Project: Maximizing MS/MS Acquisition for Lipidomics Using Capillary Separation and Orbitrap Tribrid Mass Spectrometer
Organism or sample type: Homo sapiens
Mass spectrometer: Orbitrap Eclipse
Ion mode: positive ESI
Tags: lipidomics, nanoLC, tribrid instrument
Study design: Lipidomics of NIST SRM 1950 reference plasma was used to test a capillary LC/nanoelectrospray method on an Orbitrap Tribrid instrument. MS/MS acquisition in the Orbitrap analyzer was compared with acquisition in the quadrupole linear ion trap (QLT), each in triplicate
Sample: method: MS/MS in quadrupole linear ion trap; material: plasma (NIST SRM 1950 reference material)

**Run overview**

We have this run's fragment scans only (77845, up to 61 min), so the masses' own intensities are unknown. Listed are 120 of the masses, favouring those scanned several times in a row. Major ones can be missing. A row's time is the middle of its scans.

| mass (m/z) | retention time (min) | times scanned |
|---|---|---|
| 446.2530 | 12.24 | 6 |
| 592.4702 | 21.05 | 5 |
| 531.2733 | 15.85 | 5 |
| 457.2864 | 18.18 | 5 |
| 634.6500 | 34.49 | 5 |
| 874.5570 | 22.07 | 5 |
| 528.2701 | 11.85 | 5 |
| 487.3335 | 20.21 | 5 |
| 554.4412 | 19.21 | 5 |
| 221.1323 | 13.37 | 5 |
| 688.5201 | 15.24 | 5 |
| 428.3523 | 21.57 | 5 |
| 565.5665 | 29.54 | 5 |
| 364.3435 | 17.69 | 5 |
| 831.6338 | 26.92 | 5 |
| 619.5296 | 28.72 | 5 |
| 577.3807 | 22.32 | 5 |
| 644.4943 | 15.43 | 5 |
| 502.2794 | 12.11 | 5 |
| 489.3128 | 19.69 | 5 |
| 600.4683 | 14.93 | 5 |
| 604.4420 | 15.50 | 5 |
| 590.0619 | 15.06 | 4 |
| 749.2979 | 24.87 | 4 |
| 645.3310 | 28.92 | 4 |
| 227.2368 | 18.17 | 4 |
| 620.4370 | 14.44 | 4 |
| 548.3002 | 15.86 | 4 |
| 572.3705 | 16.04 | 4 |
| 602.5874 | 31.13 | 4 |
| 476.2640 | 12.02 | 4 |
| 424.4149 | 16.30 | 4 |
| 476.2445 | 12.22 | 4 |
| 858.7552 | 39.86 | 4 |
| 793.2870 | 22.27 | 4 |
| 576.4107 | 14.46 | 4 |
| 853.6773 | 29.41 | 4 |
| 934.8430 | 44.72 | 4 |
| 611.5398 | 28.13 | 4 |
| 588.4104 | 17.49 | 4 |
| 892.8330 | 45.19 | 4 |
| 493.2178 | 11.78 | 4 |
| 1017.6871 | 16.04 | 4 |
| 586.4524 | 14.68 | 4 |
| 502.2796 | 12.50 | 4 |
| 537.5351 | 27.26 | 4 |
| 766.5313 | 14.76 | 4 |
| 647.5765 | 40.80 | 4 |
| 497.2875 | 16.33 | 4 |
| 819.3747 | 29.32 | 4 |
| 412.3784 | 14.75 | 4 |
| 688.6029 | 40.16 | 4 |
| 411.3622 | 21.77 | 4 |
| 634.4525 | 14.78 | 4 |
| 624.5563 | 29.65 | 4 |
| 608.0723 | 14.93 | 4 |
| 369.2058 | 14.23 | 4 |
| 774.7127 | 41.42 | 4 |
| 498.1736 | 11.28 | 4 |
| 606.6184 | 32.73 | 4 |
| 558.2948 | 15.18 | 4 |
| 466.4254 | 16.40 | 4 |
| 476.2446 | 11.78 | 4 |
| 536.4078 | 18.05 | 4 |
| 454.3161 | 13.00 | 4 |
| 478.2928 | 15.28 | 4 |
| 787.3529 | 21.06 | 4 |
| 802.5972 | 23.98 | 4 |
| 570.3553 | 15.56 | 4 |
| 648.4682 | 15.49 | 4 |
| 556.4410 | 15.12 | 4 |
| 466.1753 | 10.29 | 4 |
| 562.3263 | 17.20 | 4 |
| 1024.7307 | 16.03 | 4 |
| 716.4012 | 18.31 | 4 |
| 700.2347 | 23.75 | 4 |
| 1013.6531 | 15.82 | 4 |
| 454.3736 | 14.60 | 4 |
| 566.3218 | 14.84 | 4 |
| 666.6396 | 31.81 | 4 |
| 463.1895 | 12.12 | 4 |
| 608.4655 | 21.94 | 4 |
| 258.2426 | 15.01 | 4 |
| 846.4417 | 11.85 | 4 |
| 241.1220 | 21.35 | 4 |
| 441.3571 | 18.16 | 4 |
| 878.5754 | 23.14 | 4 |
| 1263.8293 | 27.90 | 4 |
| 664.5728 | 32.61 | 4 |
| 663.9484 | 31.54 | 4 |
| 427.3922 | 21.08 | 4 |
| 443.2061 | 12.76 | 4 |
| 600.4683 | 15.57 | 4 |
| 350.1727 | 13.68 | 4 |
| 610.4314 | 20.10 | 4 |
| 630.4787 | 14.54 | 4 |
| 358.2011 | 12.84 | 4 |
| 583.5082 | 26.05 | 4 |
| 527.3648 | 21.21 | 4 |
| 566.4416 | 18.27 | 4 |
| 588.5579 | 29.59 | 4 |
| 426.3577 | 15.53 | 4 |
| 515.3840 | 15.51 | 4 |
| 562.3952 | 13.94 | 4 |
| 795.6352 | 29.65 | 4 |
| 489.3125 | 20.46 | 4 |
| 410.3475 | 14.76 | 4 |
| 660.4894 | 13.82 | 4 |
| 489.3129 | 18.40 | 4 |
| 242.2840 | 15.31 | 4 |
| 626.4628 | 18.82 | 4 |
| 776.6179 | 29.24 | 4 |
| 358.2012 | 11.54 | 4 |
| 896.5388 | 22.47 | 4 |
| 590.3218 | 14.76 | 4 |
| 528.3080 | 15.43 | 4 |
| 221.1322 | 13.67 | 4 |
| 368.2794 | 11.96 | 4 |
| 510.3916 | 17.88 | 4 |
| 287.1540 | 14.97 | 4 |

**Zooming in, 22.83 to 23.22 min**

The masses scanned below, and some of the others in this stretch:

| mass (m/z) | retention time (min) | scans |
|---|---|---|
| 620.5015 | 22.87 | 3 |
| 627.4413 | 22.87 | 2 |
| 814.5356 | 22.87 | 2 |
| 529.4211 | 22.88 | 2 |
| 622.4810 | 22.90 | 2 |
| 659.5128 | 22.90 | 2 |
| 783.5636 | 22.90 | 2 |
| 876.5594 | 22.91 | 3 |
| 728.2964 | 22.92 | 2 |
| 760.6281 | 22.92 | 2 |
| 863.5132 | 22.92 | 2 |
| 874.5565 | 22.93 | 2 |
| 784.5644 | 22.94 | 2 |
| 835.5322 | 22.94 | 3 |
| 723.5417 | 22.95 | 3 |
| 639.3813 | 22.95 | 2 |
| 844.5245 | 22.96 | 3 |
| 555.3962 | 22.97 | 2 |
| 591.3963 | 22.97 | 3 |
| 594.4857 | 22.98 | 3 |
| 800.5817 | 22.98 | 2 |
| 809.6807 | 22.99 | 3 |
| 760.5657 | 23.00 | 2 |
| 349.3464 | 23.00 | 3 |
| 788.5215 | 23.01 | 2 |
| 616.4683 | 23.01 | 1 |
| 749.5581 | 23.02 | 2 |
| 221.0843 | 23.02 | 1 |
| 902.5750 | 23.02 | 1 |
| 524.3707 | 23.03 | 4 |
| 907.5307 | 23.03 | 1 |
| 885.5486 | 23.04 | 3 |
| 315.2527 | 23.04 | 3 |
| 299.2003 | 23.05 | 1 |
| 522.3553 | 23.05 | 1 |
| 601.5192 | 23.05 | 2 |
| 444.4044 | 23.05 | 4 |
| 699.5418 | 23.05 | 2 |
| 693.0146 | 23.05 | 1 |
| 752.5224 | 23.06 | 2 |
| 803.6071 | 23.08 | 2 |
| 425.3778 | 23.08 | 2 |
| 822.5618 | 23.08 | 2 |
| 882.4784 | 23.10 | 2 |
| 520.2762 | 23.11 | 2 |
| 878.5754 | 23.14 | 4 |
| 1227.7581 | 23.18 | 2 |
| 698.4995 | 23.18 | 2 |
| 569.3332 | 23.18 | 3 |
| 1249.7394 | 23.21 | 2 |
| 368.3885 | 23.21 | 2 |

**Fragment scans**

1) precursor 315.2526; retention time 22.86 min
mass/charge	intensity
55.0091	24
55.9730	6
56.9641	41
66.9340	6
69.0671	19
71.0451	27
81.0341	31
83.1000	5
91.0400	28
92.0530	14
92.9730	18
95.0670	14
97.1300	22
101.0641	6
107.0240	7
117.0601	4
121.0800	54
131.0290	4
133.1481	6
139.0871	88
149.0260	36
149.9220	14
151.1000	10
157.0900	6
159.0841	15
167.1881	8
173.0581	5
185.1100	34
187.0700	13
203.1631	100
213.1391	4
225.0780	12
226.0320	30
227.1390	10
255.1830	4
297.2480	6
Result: Ion formula C18H35O4+; adduct and structure open. This scan alone may not settle the call. Much of the strong signal is not assigned to this ion.

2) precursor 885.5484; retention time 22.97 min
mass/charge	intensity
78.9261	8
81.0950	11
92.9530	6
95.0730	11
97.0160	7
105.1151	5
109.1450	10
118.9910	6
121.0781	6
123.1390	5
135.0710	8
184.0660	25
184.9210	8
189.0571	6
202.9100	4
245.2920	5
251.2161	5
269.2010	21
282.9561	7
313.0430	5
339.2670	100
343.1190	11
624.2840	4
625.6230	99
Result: Ion formula probably C47H82O13P+. This scan alone may not settle the call.

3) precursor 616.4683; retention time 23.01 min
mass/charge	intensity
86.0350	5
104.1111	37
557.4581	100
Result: Ion formula C32H68NNaO6P+; adduct and structure open. Another ion of the same compound would help confirm this.

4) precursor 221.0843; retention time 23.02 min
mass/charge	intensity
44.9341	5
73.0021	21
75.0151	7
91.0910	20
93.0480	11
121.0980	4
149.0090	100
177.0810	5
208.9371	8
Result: Ion formula probably C11H14N2OP+. Possibly formed in the source. Much of the strong signal is not assigned to this ion.

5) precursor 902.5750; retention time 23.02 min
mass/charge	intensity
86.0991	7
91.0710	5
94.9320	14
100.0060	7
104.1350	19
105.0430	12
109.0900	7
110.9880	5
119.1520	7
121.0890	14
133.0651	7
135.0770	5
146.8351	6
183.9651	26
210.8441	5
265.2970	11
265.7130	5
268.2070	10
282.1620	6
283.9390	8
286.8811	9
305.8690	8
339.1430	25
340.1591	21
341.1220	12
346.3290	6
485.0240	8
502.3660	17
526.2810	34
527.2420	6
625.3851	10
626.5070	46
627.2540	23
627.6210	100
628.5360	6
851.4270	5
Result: Ion formula probably C47H85NO13P+.

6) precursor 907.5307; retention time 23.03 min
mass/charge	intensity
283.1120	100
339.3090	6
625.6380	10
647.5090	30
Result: A weak lead: PI 38:5, C47H81O13P, [M+Na]+. Estimated probability 0.57.
Peak formulas, by exact mass:
  m/z 647.5090 C36H71O9+
  m/z 283.1120 C21H15O+

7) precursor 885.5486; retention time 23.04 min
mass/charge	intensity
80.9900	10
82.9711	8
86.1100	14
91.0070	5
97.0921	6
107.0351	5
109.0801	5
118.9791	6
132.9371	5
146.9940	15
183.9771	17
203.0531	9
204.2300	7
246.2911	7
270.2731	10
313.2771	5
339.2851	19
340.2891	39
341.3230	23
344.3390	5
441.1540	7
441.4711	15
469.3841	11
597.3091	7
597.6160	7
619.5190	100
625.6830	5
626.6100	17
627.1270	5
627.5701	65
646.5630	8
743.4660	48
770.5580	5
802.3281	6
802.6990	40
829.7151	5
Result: Comes out with scan 6, and the two masses fit one molecule, C47H81O13P, as [M+Na]+ there and [M+H]+ here. A weak lead: PI 38:5, C47H81O13P, [M+H]+. Estimated probability 0.57.
Peak formulas, by exact mass:
  m/z 743.4660 C36H72O13P+ loss of C11H10
  m/z 627.5701 C42H75O3+
  m/z 619.5190 C39H72O3P+
  m/z 441.1540 C24H25O8+

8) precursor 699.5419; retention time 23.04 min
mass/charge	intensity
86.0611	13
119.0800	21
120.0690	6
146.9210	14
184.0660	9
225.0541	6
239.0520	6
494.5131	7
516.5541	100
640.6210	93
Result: Ion formula probably C37H77N2NaO6P+. Another ion of the same compound would help confirm this.

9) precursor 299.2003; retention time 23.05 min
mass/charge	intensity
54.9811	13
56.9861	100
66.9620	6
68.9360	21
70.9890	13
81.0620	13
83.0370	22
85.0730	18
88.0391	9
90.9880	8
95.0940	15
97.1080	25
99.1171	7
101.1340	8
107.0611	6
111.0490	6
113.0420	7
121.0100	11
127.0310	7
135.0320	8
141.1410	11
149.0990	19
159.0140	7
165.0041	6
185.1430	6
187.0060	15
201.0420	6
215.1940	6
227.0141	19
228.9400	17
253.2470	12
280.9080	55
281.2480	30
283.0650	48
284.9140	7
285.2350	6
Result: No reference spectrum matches. Formula: undetermined.

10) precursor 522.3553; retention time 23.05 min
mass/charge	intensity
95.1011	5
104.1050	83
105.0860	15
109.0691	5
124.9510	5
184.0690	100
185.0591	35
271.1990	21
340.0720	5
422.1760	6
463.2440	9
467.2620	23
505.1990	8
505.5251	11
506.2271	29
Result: Ion formula probably C26H53NO7P+. Much of the strong signal is not assigned to this ion.

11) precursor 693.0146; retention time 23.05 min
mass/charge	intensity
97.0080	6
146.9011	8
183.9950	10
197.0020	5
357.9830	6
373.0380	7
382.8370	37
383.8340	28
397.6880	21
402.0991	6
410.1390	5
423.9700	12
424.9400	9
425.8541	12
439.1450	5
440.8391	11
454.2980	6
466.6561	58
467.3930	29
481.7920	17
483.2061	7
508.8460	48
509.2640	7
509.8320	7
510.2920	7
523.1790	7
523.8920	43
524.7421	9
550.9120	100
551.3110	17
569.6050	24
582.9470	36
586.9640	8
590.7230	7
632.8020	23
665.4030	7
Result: Reads as inorganic or metal-containing ion. Estimated probability 0.65.

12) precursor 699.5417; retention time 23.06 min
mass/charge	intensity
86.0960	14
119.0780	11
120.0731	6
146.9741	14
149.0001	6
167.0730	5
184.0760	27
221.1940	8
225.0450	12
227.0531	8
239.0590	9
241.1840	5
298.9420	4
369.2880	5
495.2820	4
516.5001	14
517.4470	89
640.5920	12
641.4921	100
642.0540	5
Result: Ion formula C37H77N2NaO6P+; adduct and structure open. Another ion of the same compound would help confirm this.

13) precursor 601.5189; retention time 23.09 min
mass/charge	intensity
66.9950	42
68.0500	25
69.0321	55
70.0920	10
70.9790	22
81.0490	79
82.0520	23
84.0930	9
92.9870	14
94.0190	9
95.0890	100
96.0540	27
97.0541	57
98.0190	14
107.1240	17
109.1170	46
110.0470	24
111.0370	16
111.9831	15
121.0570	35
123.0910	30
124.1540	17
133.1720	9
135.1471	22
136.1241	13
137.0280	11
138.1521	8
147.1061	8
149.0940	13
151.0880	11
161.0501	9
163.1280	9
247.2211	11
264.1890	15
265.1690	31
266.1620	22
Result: Ion formula probably C39H69O4+. Much of the strong signal is not assigned to this ion.

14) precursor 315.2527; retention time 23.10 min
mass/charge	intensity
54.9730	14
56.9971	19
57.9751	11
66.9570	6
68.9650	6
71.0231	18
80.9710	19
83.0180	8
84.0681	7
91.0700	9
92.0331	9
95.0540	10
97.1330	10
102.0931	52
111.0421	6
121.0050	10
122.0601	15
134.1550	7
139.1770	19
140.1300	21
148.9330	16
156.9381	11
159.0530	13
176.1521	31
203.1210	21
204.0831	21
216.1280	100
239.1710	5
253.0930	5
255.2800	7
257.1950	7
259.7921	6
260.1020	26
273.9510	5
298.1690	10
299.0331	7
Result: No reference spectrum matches. Formula: undetermined.

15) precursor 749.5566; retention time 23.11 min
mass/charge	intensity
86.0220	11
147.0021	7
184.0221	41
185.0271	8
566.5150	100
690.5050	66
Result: Likely formula C41H79N2O6P ([M+Na]+, ion C41H79N2NaO6P+). Estimated probability 0.84. Class: Sphingolipids. This scan alone may not settle the call.
Peak formulas, by exact mass:
  m/z 690.5050 C38H72N2NaO5P+•

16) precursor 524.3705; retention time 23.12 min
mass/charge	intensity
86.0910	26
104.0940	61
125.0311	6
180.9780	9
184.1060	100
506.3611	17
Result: Ion formula C26H55NO7P+; adduct and structure open. This scan alone may not settle the call. Much of the strong signal is not assigned to this ion.

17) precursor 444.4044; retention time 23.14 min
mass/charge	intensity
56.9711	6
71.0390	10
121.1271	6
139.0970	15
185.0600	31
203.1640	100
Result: Likely 3-pentadecanoyloxyundecanoic acid, CCCCCCCCCCCCCCC(=O)OC(CCCCCCCC)CC(=O)O or a close isomer (C26H50O4, [M+NH4]+). Estimated probability 0.83.
Peak formulas, by exact mass:
  m/z 203.1640 C11H23O3+
Candidates for C26H50O4 [M+NH4]+, with the chance of each:
  3-pentadecanoyloxyundecanoic acid, CCCCCCCCCCCCCCC(=O)OC(CCCCCCCC)CC(=O)O (0.13)
  not listed (0.87)

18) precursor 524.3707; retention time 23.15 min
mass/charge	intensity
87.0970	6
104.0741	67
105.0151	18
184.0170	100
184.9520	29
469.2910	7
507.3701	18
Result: Ion formula C26H55NO7P+; adduct and structure open. This scan alone may not settle the call.

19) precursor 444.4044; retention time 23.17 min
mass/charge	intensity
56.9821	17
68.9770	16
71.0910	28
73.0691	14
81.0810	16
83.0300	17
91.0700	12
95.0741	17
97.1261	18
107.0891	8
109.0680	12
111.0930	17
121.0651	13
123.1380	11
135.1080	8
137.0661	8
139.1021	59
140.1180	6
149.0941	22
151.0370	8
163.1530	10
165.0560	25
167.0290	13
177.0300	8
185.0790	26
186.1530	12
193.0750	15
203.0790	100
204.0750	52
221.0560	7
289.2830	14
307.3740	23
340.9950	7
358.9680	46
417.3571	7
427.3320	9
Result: Ion formula probably C26H54NO4+. Much of the strong signal is not assigned to this ion.

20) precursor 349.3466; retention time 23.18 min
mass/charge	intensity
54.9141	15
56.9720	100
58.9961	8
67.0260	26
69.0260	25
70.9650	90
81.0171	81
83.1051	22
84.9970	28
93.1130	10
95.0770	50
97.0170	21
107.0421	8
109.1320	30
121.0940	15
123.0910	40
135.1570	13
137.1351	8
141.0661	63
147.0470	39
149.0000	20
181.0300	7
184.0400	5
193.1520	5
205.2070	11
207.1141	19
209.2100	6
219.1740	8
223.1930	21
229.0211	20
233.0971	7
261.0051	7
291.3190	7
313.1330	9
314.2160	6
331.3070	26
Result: Ion formula C24H45O+; adduct and structure open. This scan alone may not settle the call.

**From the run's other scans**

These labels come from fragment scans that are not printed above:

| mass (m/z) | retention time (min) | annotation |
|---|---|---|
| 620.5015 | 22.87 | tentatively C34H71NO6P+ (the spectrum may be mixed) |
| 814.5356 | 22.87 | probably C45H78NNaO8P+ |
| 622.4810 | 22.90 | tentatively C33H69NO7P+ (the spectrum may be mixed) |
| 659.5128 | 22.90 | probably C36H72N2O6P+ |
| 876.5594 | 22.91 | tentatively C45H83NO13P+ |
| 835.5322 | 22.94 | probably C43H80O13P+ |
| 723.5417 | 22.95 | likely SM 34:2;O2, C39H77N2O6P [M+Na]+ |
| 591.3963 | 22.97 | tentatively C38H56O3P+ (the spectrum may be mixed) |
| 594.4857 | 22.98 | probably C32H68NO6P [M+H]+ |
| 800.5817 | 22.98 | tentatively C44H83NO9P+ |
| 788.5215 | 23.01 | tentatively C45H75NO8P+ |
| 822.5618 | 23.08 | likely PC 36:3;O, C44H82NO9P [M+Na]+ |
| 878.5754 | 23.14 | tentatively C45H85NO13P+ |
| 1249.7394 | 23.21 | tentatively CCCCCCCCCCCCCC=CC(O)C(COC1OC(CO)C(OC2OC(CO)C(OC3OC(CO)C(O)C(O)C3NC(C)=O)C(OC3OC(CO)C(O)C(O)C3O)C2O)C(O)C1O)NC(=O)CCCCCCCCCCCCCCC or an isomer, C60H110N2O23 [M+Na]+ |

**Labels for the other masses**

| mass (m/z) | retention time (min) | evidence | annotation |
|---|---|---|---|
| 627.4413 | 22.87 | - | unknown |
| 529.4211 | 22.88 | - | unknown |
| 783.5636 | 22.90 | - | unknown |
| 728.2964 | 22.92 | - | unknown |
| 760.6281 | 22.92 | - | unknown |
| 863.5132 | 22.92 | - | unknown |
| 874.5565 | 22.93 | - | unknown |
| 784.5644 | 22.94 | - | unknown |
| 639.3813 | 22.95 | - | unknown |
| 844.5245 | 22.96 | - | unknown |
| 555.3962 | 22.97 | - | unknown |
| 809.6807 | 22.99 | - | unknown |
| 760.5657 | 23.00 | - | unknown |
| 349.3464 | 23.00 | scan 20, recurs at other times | probably C24H45O+ (perhaps background, or a peak's tail) |
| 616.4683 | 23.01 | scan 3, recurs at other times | probably C32H68NNaO6P+ (perhaps background, or a peak's tail) |
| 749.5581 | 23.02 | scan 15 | probably C41H79N2O6P [M+Na]+ |
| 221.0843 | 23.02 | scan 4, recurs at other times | tentatively C11H14N2OP+ (the spectrum may be mixed) (perhaps background, or a peak's tail) |
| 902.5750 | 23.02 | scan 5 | tentatively C47H85NO13P+ |
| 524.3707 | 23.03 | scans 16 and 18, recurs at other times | probably C26H55NO7P+ (the spectrum may be mixed) (perhaps background, or a peak's tail) |
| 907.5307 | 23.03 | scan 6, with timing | probably [M+Na]+ of the molecule that gives 885.5486 (tentatively PI 38:5) |
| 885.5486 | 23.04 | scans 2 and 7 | tentatively PI 38:5, C47H81O13P [M+H]+ |
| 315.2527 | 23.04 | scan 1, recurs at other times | probably C18H35O4+ (the spectrum may be mixed) (perhaps background, or a peak's tail) |
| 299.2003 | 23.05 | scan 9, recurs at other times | unknown (perhaps background, or a peak's tail) |
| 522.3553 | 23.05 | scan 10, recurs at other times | tentatively C26H53NO7P+ (the spectrum may be mixed) (perhaps background, or a peak's tail) |
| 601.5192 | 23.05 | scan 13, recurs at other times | tentatively C39H69O4+ (the spectrum may be mixed) (perhaps background, or a peak's tail) |
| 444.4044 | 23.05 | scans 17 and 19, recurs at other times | likely 3-pentadecanoyloxyundecanoic acid or an isomer, C26H50O4 [M+NH4]+ (perhaps background, or a peak's tail) |
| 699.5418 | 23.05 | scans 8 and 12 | tentatively C37H77N2NaO6P+ |
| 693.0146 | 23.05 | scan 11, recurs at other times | probably an inorganic or metal-containing ion (perhaps background, or a peak's tail) |
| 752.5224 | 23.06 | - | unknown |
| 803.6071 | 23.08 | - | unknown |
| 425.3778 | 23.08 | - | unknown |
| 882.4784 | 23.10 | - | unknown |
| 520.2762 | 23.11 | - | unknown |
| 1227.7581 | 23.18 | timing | probably [M+H]+ of the molecule that gives 1249.7394 (C60H110N2O23) |
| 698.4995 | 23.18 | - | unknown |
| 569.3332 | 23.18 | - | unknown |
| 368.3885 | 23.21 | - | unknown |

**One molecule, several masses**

- At 23.04 min, 2 masses probably come from one molecule, tentatively PI 38:5 (C47H81O13P): 885.5486 [M+H]+ and 907.5307 [M+Na]+.
- At 23.21 min, 2 masses probably come from one molecule, tentatively CCCCCCCCCCCCCC=CC(O)C(COC1OC(CO)C(OC2OC(CO)C(OC3OC(CO)C(O)C(O)C3NC(C)=O)C(OC3OC(CO)C(O)C(O)C3O)C2O)C(O)C1O)NC(=O)CCCCCCCCCCCCCCC or an isomer (C60H110N2O23): 1249.7394 [M+Na]+ and 1227.7581 [M+H]+.